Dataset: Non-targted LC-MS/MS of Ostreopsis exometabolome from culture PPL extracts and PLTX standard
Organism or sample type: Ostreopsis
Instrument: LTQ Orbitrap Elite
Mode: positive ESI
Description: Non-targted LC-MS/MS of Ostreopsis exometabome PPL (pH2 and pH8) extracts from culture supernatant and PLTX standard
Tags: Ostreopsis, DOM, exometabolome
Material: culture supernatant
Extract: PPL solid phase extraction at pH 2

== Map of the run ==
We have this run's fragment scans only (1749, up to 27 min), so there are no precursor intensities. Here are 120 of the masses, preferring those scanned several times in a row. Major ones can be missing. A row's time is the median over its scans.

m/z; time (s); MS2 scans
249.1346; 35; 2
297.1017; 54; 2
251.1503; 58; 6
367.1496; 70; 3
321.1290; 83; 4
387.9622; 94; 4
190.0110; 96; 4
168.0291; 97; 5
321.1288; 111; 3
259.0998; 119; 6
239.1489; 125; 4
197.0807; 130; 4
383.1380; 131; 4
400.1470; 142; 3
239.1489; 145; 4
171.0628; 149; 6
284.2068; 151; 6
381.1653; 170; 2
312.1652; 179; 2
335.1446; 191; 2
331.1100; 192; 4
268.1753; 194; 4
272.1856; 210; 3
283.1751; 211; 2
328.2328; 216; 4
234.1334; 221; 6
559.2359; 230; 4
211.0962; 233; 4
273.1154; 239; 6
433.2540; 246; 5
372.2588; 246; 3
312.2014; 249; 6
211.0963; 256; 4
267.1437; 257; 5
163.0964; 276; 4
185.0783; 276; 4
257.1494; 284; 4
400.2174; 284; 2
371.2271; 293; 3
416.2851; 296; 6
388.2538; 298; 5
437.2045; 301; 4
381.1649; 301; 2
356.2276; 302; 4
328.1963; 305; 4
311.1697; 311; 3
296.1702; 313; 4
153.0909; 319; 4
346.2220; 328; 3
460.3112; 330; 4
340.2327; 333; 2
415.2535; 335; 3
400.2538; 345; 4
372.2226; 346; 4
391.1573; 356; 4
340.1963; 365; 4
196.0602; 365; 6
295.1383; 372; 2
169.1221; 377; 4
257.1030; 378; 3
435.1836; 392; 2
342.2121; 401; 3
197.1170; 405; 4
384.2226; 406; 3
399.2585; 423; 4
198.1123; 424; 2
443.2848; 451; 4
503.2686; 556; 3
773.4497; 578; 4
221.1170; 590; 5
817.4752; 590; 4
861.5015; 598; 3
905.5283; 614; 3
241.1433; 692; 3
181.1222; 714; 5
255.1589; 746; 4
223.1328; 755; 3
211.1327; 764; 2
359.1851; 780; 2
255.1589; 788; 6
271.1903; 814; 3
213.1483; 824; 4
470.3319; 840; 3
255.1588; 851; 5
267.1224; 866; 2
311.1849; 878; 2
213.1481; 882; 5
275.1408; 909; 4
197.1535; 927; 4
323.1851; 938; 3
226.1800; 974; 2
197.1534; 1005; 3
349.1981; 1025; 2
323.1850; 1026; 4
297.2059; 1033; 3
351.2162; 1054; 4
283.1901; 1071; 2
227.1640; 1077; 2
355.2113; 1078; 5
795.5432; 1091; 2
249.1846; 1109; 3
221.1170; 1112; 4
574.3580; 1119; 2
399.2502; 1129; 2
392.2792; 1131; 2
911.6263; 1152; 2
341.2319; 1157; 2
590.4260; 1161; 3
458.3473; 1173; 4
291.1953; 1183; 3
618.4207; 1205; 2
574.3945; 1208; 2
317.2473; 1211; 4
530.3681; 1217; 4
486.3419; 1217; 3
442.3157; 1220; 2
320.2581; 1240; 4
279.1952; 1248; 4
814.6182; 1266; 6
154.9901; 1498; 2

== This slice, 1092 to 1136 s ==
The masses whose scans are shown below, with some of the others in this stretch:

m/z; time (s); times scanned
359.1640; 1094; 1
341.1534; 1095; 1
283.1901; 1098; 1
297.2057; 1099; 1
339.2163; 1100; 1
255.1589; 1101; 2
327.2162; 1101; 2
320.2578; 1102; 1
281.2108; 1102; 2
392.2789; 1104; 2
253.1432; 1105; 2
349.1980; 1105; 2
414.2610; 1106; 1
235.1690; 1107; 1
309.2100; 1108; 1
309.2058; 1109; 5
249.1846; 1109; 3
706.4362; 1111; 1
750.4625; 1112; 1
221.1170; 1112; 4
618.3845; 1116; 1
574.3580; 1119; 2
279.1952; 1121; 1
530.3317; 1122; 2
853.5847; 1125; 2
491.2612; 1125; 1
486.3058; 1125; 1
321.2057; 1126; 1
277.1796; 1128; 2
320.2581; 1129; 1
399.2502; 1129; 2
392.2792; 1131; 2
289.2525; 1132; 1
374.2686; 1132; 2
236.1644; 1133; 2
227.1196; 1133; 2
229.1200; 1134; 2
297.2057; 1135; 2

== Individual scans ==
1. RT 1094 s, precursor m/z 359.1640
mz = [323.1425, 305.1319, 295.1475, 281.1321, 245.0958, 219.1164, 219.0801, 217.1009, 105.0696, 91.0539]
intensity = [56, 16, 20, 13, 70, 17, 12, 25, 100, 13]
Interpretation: Formula only (level 4): ion C24H23O3+; adduct uncertain.
Peak formulas, by exact mass:
91.0539 = C7H7+
105.0696 = C8H9+
217.1009 = C17H13+ (C7H10O3 lost)
219.0801 = C16H11O+ (C8H12O2 lost)
219.1164 = C17H15+ (C7H8O3 lost)
245.0958 = C18H13O+ (C6H10O2 lost)
281.1321 = C22H17+ (C2H6O3 lost)
295.1475 = C23H19+ (CH2O2 + H2O lost)
305.1319 = C24H17+ (3 H2O lost)
323.1425 = C24H19O+ (2 H2O lost)

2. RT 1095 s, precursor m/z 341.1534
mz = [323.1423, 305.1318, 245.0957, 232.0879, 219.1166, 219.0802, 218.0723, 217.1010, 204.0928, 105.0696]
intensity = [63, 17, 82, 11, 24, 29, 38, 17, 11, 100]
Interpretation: The ion is C24H21O2+.
Peak formulas, by exact mass:
105.0696 = C8H9+
204.0928 = C16H12+•
217.1010 = C17H13+ (C7H8O2 lost)
218.0723 = C16H10O+•
219.0802 = C16H11O+ (C8H10O lost)
219.1166 = C17H15+ (C7H6O2 lost)
232.0879 = C17H12O+•
245.0957 = C18H13O+ (C6H8O lost)
305.1318 = C24H17+ (2 H2O lost)
323.1423 = C24H19O+ (H2O lost)

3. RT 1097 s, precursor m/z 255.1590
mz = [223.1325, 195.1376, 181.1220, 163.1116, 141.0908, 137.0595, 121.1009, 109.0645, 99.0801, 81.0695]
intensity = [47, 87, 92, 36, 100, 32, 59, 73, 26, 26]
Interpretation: The ion is C14H23O4+.
Peak formulas, by exact mass:
81.0695 = C6H9+ (C8H14O4 lost)
99.0801 = C6H11O+ (C8H12O3 lost)
109.0645 = C7H9O+ (C7H14O3 lost)
121.1009 = C9H13+ (C5H10O4 lost)
137.0595 = C8H9O2+ (C6H14O2 lost)
141.0908 = C8H13O2+ (C6H10O2 lost)
163.1116 = C11H15O+ (C3H8O3 lost)
181.1220 = C11H17O2+ (C3H6O2 lost)
195.1376 = C12H19O2+ (C2H4O2 lost)
223.1325 = C13H19O3+ (CH4O lost)

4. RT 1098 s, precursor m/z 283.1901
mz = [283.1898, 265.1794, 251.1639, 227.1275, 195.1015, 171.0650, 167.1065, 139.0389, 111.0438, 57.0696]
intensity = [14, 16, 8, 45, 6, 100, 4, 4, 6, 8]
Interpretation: The ion is C16H27O4+.
Peak formulas, by exact mass:
57.0696 = C4H9+
111.0438 = C6H7O2+ (C10H20O2 lost)
139.0389 = C7H7O3+ (C9H20O lost)
167.1065 = C10H15O2+ (C6H12O2 lost)
171.0650 = C8H11O4+ (C8H16 lost)
195.1015 = C11H15O3+ (C5H12O lost)
227.1275 = C12H19O4+ (C4H8 lost)
251.1639 = C15H23O3+ (CH4O lost)
265.1794 = C16H25O3+ (H2O lost)
283.1898 = C16H27O4+ precursor

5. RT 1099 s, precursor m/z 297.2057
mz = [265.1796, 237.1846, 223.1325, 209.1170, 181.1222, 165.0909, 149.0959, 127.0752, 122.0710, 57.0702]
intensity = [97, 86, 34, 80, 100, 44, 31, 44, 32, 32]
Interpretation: Tentative composition C17H29O4+. The call may need more than this one scan.
Peak formulas, by exact mass:
57.0702 = C4H9+
127.0752 = C7H11O2+ (C10H18O2 lost)
149.0959 = C10H13O+ (C7H16O3 lost)
165.0909 = C10H13O2+ (C7H16O2 lost)
181.1222 = C11H17O2+ (C6H12O2 lost)
209.1170 = C12H17O3+ (C5H12O lost)
223.1325 = C13H19O3+ (C4H10O lost)
237.1846 = C15H25O2+ (C2H4O2 lost)
265.1796 = C16H25O3+ (CH4O lost)

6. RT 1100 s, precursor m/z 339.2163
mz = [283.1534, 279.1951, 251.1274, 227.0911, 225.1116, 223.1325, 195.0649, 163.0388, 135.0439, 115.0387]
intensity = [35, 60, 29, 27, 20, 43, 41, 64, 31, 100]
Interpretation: C19H31O5+; most likely C19H30O5 as [M+H]+. No structure assigned.
Peak formulas, by exact mass:
115.0387 = C5H7O3+
135.0439 = C8H7O2+
163.0388 = C9H7O3+
195.0649 = C10H11O4+ (C9H20O lost)
223.1325 = C13H19O3+ (C6H12O2 lost)
225.1116 = C12H17O4+ (C7H14O lost)
227.0911 = C11H15O5+ (C8H16 lost)
251.1274 = C14H19O4+ (C5H12O lost)
279.1951 = C17H27O3+ (C2H4O2 lost)
283.1534 = C15H23O5+ (C4H8 lost)

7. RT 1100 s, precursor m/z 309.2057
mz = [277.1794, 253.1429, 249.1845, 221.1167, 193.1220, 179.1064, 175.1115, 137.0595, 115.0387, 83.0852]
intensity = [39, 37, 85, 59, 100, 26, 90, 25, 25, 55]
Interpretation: The ion is C18H29O4+.
Peak formulas, by exact mass:
83.0852 = C6H11+
115.0387 = C5H7O3+ (C13H22O lost)
137.0595 = C8H9O2+ (C10H20O2 lost)
175.1115 = C12H15O+ (C6H14O3 lost)
179.1064 = C11H15O2+ (C7H14O2 lost)
193.1220 = C12H17O2+ (C6H12O2 lost)
221.1167 = C13H17O3+ (C5H12O lost)
249.1845 = C16H25O2+ (C2H4O2 lost)
253.1429 = C14H21O4+ (C4H8 lost)
277.1794 = C17H25O3+ (CH4O lost)

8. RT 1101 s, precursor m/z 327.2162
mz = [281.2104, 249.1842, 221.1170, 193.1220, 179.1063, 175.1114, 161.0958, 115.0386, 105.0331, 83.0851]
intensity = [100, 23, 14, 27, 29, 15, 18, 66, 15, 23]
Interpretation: The ion is C18H31O5+.
Peak formulas, by exact mass:
83.0851 = C6H11+
105.0331 = C7H5O+
115.0386 = C5H7O3+
161.0958 = C11H13O+
175.1114 = C12H15O+
179.1063 = C11H15O2+ (C7H16O3 lost)
193.1220 = C12H17O2+ (C6H14O3 lost)
249.1842 = C16H25O2+ (C2H6O3 lost)
281.2104 = C17H29O3+ (CH2O2 lost)

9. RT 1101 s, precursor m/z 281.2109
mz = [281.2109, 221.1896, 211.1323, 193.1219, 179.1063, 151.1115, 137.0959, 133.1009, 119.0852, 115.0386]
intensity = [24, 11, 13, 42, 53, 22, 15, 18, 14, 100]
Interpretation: The ion is C17H29O3+.
Peak formulas, by exact mass:
115.0386 = C5H7O3+ (C12H22 lost)
119.0852 = C9H11+ (C8H18O3 lost)
133.1009 = C10H13+ (C7H16O3 lost)
137.0959 = C9H13O+ (C8H16O2 lost)
151.1115 = C10H15O+ (C7H14O2 lost)
179.1063 = C11H15O2+ (C6H14O lost)
193.1219 = C12H17O2+ (C5H12O lost)
211.1323 = C12H19O3+ (C5H10 lost)
221.1896 = C15H25O+ (C2H4O2 lost)
281.2109 = C17H29O3+ precursor

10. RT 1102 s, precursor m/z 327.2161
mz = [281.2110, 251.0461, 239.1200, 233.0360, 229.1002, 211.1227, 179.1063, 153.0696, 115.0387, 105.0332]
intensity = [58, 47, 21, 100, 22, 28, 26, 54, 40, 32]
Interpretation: The ion is C18H31O5+. A better scan would help confirm this.

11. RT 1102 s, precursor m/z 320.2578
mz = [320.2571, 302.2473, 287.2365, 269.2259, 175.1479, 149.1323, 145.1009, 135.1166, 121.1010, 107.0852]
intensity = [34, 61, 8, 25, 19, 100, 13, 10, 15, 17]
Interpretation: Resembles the [M+H]+ spectrum of rosiptor (C=C1CCC2C(CN)C(C3(C)CCC(O)CC3CO)CCC12C, m/z 322.2741); the precursor differs by -H2. So [M+H]+ of C20H33NO2. The link is tentative.
Peak formulas, by exact mass:
107.0852 = C8H11+
121.1010 = C9H13+ (C11H21NO2 lost)
135.1166 = C10H15+ (C10H19NO2 lost)
145.1009 = C11H13+ (C9H21NO2 lost)
149.1323 = C11H17+ (C9H17NO2 lost)
175.1479 = C13H19+ (C7H15NO2 lost)
302.2473 = C20H32NO+ (H2O lost)
320.2571 = C20H34NO2+ precursor

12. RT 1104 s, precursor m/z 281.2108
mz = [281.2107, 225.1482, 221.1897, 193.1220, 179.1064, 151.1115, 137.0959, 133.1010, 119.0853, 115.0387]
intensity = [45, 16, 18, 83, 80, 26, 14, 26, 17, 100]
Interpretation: The ion is C17H29O3+.
Peak formulas, by exact mass:
115.0387 = C5H7O3+ (C12H22 lost)
119.0853 = C9H11+ (C8H18O3 lost)
133.1010 = C10H13+ (C7H16O3 lost)
137.0959 = C9H13O+ (C8H16O2 lost)
151.1115 = C10H15O+ (C7H14O2 lost)
179.1064 = C11H15O2+ (C6H14O lost)
193.1220 = C12H17O2+ (C5H12O lost)
221.1897 = C15H25O+ (C2H4O2 lost)
225.1482 = C13H21O3+ (C4H8 lost)
281.2107 = C17H29O3+ precursor

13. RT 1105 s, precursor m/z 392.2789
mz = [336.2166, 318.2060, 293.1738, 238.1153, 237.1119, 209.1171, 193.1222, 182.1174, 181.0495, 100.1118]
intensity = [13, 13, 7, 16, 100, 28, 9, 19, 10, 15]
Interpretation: C23H38NO4+; most likely C23H37NO4 as [M+H]+. No structure assigned.
Peak formulas, by exact mass:
100.1118 = C6H14N+
181.0495 = C9H9O4+
182.1174 = C10H16NO2+
193.1222 = C12H17O2+ (C11H21NO2 lost)
209.1171 = C12H17O3+ (C11H21NO lost)
237.1119 = C13H17O4+ (C10H21N lost)
293.1738 = C17H25O4+ (C6H13N lost)
318.2060 = C19H28NO3+ (C4H10O lost)
336.2166 = C19H30NO4+ (C4H8 lost)

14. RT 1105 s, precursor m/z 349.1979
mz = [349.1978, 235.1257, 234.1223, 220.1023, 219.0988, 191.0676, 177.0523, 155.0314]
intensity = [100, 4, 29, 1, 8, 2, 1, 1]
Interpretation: Tentative composition C18H30NaO5+. Another ion of the same compound would help confirm this.
Peak formulas, by exact mass:
191.0676 = C9H12NaO3+ (C9H18O2 lost)
219.0988 = C11H16NaO3+ (C7H14O2 lost)
349.1978 = C18H30NaO5+ precursor

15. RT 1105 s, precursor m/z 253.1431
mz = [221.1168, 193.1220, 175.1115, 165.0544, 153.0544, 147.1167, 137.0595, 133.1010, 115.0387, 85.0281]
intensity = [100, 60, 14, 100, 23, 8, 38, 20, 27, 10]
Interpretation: The ion is C14H21O4+.
Peak formulas, by exact mass:
85.0281 = C4H5O2+ (C10H16O2 lost)
115.0387 = C5H7O3+ (C9H14O lost)
133.1010 = C10H13+ (C4H8O4 lost)
137.0595 = C8H9O2+ (C6H12O2 lost)
147.1167 = C11H15+ (C3H6O4 lost)
153.0544 = C8H9O3+ (C6H12O lost)
165.0544 = C9H9O3+ (C5H12O lost)
175.1115 = C12H15O+ (C2H6O3 lost)
193.1220 = C12H17O2+ (C2H4O2 lost)
221.1168 = C13H17O3+ (CH4O lost)

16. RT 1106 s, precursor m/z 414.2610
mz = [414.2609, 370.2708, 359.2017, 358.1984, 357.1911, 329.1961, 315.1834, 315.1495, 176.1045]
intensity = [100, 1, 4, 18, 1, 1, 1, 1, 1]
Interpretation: Comes out with scan 13, and together they fit one molecule, C23H37NO4, as [M+H]+ there and [M+Na]+ here. The ion is then C23H37NNaO4+.
Peak formulas, by exact mass:
358.1984 = C19H29NNaO4+ (C4H8 lost)
370.2708 = C22H37NNaO2+ (CO2 lost)
414.2609 = C23H37NNaO4+ precursor

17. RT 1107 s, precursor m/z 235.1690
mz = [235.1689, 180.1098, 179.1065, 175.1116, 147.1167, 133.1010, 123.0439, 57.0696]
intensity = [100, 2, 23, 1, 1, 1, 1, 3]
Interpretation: Tentatively 3,5-Ditert-butyl-4-hydroxybenzaldehyde, CC(C)(C)c1cc(C=O)cc(C(C)(C)C)c1O or a related isomer (C15H22O2, [M+H]+).
Peak formulas, by exact mass:
57.0696 = C4H9+ (C11H14O2 lost)
179.1065 = C11H15O2+ (C4H8 lost)
235.1689 = C15H23O2+ precursor
Candidates for C15H22O2 [M+H]+, with the chance of each:
3,5-Ditert-butyl-4-hydroxybenzaldehyde, CC(C)(C)c1cc(C=O)cc(C(C)(C)C)c1O: 0.43
3,5-Di-tert-butylsalicylaldehyde, CC(C)(C)c1cc(C=O)c(O)c(C(C)(C)C)c1: 0.06
something else: 0.51

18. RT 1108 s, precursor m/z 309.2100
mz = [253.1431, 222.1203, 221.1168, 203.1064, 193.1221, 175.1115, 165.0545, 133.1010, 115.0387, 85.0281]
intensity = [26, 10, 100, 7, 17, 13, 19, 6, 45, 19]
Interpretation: Small ions: 133.1010 C10H13+, 85.0281 C4H5O2+.

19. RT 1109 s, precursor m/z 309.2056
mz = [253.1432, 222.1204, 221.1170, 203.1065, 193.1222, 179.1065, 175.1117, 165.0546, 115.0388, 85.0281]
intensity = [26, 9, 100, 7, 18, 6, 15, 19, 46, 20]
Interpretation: C18H29O4+; most likely C18H28O4 as [M+H]+. No structure assigned.
Peak formulas, by exact mass:
85.0281 = C4H5O2+
115.0388 = C5H7O3+ (C13H22O lost)
165.0546 = C9H9O3+ (C9H20O lost)
175.1117 = C12H15O+ (C6H14O3 lost)
179.1065 = C11H15O2+ (C7H14O2 lost)
193.1222 = C12H17O2+ (C6H12O2 lost)
221.1170 = C13H17O3+ (C5H12O lost)
253.1432 = C14H21O4+ (C4H8 lost)

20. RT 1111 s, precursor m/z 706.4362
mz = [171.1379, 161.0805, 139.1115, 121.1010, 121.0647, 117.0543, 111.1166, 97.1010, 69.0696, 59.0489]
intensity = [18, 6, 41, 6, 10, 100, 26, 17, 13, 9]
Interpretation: Ranked ion formulas (unconfirmed): C35H64NO13+ 0.70. If right, neutral C35H60O13, [M+NH4]+. If C35H64NO13+: peaks explained: 171.1379 C10H19O2+, 161.0805 C7H13O4+, 139.1115 C9H15O+, 121.1010 C9H13+, 121.0647 C8H9O+, 117.0543 C5H9O3+, 111.1166 C8H15+, 97.1010 C7H13+, 69.0696 C5H9+, 59.0489 C3H7O+.

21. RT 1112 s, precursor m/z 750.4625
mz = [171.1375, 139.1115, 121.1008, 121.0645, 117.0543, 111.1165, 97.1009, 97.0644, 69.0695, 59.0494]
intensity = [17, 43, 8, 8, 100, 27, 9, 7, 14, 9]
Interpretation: Ranked ion formulas (unconfirmed): C37H68NO14+ 0.66. If right, neutral C37H64O14, [M+NH4]+. If C37H68NO14+: fragment formulas: 171.1375 C10H19O2+, 139.1115 C9H15O+, 121.1008 C9H13+, 121.0645 C8H9O+, 117.0543 C5H9O3+, 111.1165 C8H15+, 97.1009 C7H13+, 97.0644 C6H9O+, 69.0695 C5H9+, 59.0494 C3H7O+.

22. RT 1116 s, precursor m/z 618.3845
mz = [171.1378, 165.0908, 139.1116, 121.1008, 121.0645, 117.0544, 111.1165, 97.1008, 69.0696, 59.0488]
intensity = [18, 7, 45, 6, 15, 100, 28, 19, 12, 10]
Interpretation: C31H56NO11+; most likely C31H52O11 as [M+NH4]+. No structure assigned.
Peak formulas, by exact mass:
59.0488 = C3H7O+
69.0696 = C5H9+
97.1008 = C7H13+
111.1165 = C8H15+
117.0544 = C5H9O3+
121.0645 = C8H9O+
121.1008 = C9H13+
139.1116 = C9H15O+
165.0908 = C10H13O2+
171.1378 = C10H19O2+

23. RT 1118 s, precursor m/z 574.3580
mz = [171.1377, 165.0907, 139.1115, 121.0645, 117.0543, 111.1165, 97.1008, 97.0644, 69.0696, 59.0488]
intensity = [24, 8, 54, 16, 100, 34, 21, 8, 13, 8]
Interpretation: C29H52NO10+; most likely C29H48O10 as [M+NH4]+. No structure assigned.
Peak formulas, by exact mass:
59.0488 = C3H7O+
69.0696 = C5H9+
97.0644 = C6H9O+
97.1008 = C7H13+
111.1165 = C8H15+
117.0543 = C5H9O3+
121.0645 = C8H9O+
139.1115 = C9H15O+
165.0907 = C10H13O2+
171.1377 = C10H19O2+

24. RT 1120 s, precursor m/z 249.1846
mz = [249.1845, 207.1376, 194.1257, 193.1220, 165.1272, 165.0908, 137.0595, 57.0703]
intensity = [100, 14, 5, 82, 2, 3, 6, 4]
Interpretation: The ion is C16H25O2+.
Peak formulas, by exact mass:
57.0703 = C4H9+ (C12H16O2 lost)
137.0595 = C8H9O2+ (C8H16 lost)
193.1220 = C12H17O2+ (C4H8 lost)
207.1376 = C13H19O2+ (C3H6 lost)
249.1845 = C16H25O2+ precursor

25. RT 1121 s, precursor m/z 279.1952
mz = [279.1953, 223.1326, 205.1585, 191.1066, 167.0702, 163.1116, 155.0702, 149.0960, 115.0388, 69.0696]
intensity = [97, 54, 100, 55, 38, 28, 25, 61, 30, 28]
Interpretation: The ion is C17H27O3+.
Peak formulas, by exact mass:
69.0696 = C5H9+
115.0388 = C5H7O3+ (C12H20 lost)
149.0960 = C10H13O+ (C7H14O2 lost)
155.0702 = C8H11O3+ (C9H16 lost)
163.1116 = C11H15O+ (C6H12O2 lost)
167.0702 = C9H11O3+ (C8H16 lost)
191.1066 = C12H15O2+ (C5H12O lost)
205.1585 = C14H21O+ (C3H6O2 lost)
223.1326 = C13H19O3+ (C4H8 lost)
279.1953 = C17H27O3+ precursor

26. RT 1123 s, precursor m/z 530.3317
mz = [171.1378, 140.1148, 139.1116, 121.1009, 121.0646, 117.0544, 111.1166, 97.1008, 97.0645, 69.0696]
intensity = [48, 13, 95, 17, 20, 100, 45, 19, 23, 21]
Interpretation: C27H48NO9+; most likely C27H44O9 as [M+NH4]+. No structure assigned.
Peak formulas, by exact mass:
69.0696 = C5H9+
97.0645 = C6H9O+
97.1008 = C7H13+
111.1166 = C8H15+
117.0544 = C5H9O3+
121.0646 = C8H9O+
121.1009 = C9H13+
139.1116 = C9H15O+
171.1378 = C10H19O2+

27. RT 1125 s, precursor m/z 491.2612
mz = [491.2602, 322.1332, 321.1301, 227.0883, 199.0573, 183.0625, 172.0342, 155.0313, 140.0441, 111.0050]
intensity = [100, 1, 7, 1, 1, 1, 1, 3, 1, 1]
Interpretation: C25H40NaO8+; most likely C25H40O8 as [M+Na]+. No structure assigned.
Peak formulas, by exact mass:
111.0050 = C3H4NaO3+
155.0313 = C5H8NaO4+
183.0625 = C7H12NaO4+
199.0573 = C7H12NaO5+
227.0883 = C9H16NaO5+
321.1301 = C15H22NaO6+ (C10H18O2 lost)
491.2602 = C25H40NaO8+ precursor

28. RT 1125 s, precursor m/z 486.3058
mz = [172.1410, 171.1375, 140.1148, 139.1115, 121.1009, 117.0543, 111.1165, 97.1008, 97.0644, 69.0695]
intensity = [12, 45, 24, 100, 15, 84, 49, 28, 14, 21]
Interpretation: Appears at about the same time as scan 27, and together they fit one molecule, C25H40O8, as [M+Na]+ there and [M+NH4]+ here. So this ion is probably C25H44NO8+.
Peak formulas, by exact mass:
69.0695 = C5H9+
97.0644 = C6H9O+
97.1008 = C7H13+
111.1165 = C8H15+
117.0543 = C5H9O3+
121.1009 = C9H13+
139.1115 = C9H15O+
171.1375 = C10H19O2+

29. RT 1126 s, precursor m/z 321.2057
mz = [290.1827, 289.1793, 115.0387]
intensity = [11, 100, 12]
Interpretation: C19H29O4+; most likely C19H28O4 as [M+H]+. No structure assigned.
Peak formulas, by exact mass:
115.0387 = C5H7O3+
289.1793 = C18H25O3+ (CH4O lost)
Candidates for C19H28O4 [M+H]+, with the chance of each:
methyl 4-(3,5-ditert-butyl-4-hydroxyphenyl)-4-oxobutanoate, COC(=O)CCC(=O)c1cc(C(C)(C)C)c(O)c(C(C)(C)C)c1: 0.48
COC(=O)CCC(=O)c1ccc(OCC(C)C)c(C(C)(C)C)c1: 0.03
something else: 0.49

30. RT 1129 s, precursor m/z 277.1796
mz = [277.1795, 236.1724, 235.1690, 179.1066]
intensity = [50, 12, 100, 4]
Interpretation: C17H25O3+; most likely C17H24O3 as [M+H]+. No structure assigned.
Peak formulas, by exact mass:
179.1066 = C11H15O2+ (C6H10O lost)
235.1690 = C15H23O2+ (C2H2O lost)
277.1795 = C17H25O3+ precursor
Candidates for C17H24O3 [M+H]+, with the chance of each:
(3,6-ditert-butyl-2-formylphenyl) acetate, CC(=O)Oc1c(C(C)(C)C)ccc(C(C)(C)C)c1C=O: 0.09
(2,6-ditert-butyl-4-formylphenyl) acetate, CC(=O)Oc1c(C(C)(C)C)cc(C=O)cc1C(C)(C)C: 0.04
CC(=O)OC=C1C=C(C(C)(C)C)C(=O)C(C(C)(C)C)=C1: 0.03
something else: 0.84

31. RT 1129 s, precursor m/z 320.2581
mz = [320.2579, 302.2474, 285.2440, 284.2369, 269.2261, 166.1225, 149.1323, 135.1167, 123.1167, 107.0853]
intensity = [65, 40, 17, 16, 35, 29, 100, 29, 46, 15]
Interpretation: C20H34NO2+; most likely C20H33NO2 as [M+H]+. No structure assigned.
Peak formulas, by exact mass:
107.0853 = C8H11+
123.1167 = C9H15+ (C11H19NO2 lost)
135.1167 = C10H15+ (C10H19NO2 lost)
149.1323 = C11H17+ (C9H17NO2 lost)
166.1225 = C10H16NO+ (C10H18O lost)
284.2369 = C20H30N+ (2 H2O lost)
285.2440 = C20H31N+•
302.2474 = C20H32NO+ (H2O lost)
320.2579 = C20H34NO2+ precursor

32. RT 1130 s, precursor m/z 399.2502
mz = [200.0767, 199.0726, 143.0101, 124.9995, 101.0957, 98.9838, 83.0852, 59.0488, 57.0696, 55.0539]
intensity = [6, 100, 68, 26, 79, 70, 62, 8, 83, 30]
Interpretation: Neutral formula C18H39O7P ([M+H]+); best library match Tri(butoxyethyl)phosphate, SMILES CCCCOCCOP(=O)(OCCOCCCC)OCCOCCCC. (Organic phosphoric acids and derivatives).
Peak formulas, by exact mass:
55.0539 = C4H7+
57.0696 = C4H9+
59.0488 = C3H7O+
83.0852 = C6H11+
98.9838 = H4O4P+
101.0957 = C6H13O+
124.9995 = C2H6O4P+
143.0101 = C2H8O5P+
199.0726 = C6H16O5P+

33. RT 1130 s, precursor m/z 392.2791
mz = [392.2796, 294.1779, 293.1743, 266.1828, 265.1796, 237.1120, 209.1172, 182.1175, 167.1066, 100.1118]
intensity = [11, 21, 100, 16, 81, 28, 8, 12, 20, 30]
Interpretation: C23H38NO4+; most likely C23H37NO4 as [M+H]+. No structure assigned.
Peak formulas, by exact mass:
100.1118 = C6H14N+
167.1066 = C10H15O2+
182.1175 = C10H16NO2+
209.1172 = C12H17O3+ (C11H21NO lost)
237.1120 = C13H17O4+ (C10H21N lost)
265.1796 = C16H25O3+ (C7H13NO lost)
293.1743 = C17H25O4+ (C6H13N lost)
392.2796 = C23H38NO4+ precursor

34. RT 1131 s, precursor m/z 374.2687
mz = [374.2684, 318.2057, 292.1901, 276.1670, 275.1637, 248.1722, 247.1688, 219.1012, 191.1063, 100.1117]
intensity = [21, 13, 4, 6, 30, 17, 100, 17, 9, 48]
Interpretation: C23H36NO3+; most likely C23H35NO3 as [M+H]+. No structure assigned.
Peak formulas, by exact mass:
100.1117 = C6H14N+
191.1063 = C12H15O2+ (C11H21NO lost)
219.1012 = C13H15O3+ (C10H21N lost)
247.1688 = C16H23O2+ (C7H13NO lost)
275.1637 = C17H23O3+ (C6H13N lost)
292.1901 = C17H26NO3+ (C6H10 lost)
318.2057 = C19H28NO3+ (C4H8 lost)
374.2684 = C23H36NO3+ precursor

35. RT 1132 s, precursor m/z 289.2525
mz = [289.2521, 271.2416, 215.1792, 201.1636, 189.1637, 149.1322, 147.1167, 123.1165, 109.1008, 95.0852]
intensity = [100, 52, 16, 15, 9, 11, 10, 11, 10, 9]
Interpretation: The ion is C20H33O+.
Peak formulas, by exact mass:
95.0852 = C7H11+ (C13H22O lost)
109.1008 = C8H13+ (C12H20O lost)
123.1165 = C9H15+ (C11H18O lost)
147.1167 = C11H15+ (C9H18O lost)
149.1322 = C11H17+ (C9H16O lost)
189.1637 = C14H21+ (C6H12O lost)
201.1636 = C15H21+ (C5H12O lost)
215.1792 = C16H23+ (C4H10O lost)
271.2416 = C20H31+ (H2O lost)
289.2521 = C20H33O+ precursor

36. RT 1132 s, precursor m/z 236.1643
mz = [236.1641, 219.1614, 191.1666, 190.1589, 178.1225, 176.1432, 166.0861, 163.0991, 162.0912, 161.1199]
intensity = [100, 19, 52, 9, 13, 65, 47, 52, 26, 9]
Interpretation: C14H22NO2+; most likely C14H21NO2 as [M+H]+. No structure assigned.
Peak formulas, by exact mass:
161.1199 = C11H15N+•
162.0912 = C10H12NO+ (C4H10O lost)
163.0991 = C10H13NO+•
166.0861 = C9H12NO2+ (C5H10 lost)
176.1432 = C12H18N+ (C2H4O2 lost)
178.1225 = C11H16NO+ (C3H6O lost)
190.1589 = C13H20N+ (CH2O2 lost)
191.1666 = C13H21N+•
219.1614 = C14H21NO+•
236.1641 = C14H22NO2+ precursor

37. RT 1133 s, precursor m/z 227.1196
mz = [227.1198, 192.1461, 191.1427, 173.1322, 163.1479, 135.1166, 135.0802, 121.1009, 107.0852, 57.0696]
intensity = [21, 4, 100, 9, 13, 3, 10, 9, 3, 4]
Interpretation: C13H20ClO+; most likely C13H19ClO as [M+H]+. No structure assigned.
Peak formulas, by exact mass:
57.0696 = C4H9+ (C9H11ClO lost)
121.1009 = C9H13+ (C4H7ClO lost)
135.0802 = C9H11O+ (C4H9Cl lost)
163.1479 = C12H19+ (CHClO lost)
173.1322 = C13H17+
191.1427 = C13H19O+ (HCl lost)
227.1198 = C13H20ClO+ precursor

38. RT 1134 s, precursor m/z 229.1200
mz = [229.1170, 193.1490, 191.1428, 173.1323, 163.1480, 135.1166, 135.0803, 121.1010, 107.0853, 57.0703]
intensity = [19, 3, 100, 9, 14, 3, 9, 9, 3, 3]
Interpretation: Small ions: 173.1323 C13H17+, 135.0803 C9H11O+, 121.1010 C9H13+.

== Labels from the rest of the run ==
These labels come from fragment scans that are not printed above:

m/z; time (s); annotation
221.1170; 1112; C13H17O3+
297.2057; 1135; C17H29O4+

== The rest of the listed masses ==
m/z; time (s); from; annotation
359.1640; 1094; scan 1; C24H23O3+
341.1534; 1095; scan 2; C24H21O2+
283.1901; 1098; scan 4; C16H27O4+
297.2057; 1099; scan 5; tentatively C17H29O4+
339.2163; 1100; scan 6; probably C19H30O5 [M+H]+
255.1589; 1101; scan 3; C14H23O4+
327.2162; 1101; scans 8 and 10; C18H31O5+
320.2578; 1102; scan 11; probably C20H33NO2 [M+H]+
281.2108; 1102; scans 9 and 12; C17H29O3+
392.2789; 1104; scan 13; probably C23H37NO4 [M+H]+
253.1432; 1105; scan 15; C14H21O4+
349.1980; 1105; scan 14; tentatively C18H30NaO5+
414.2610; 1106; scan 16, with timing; probably [M+Na]+ of the molecule that gives 392.2789 (C23H37NO4)
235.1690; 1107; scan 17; tentatively 3,5-Ditert-butyl-4-hydroxybenzaldehyde or an isomer, C15H22O2 [M+H]+, usually a lab contaminant
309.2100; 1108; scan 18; no label
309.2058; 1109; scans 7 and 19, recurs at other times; probably C18H28O4 [M+H]+ (perhaps background, or a peak's tail)
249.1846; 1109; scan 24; C16H25O2+
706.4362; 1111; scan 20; no label
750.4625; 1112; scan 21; no label
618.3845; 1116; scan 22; probably C31H52O11 [M+NH4]+
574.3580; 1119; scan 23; probably C29H48O10 [M+NH4]+
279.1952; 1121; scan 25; C17H27O3+
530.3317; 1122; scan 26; probably C27H44O9 [M+NH4]+
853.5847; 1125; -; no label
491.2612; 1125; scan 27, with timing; probably [M+Na]+ of the molecule that gives 486.3058 (C25H40O8)
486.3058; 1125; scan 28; probably C25H40O8 [M+NH4]+
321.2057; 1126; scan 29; probably C19H28O4 [M+H]+
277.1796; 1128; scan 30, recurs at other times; probably C17H24O3 [M+H]+ (perhaps background, or a peak's tail)
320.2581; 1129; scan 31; probably C20H33NO2 [M+H]+
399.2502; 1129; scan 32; putatively Tri(butoxyethyl)phosphate, C18H39O7P [M+H]+, usually a lab contaminant
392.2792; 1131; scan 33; probably C23H37NO4 [M+H]+
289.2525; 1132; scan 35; C20H33O+
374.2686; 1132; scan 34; probably C23H35NO3 [M+H]+
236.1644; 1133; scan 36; probably C14H21NO2 [M+H]+
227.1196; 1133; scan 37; probably C13H19ClO [M+H]+
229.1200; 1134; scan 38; no label

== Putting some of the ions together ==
- At 1104 s, 2 masses probably come from one molecule, C23H37NO4: 392.2789 [M+H]+ and 414.2610 [M+Na]+.
- At 1125 s, 2 masses probably come from one molecule, C25H40O8: 486.3058 [M+NH4]+ and 491.2612 [M+Na]+.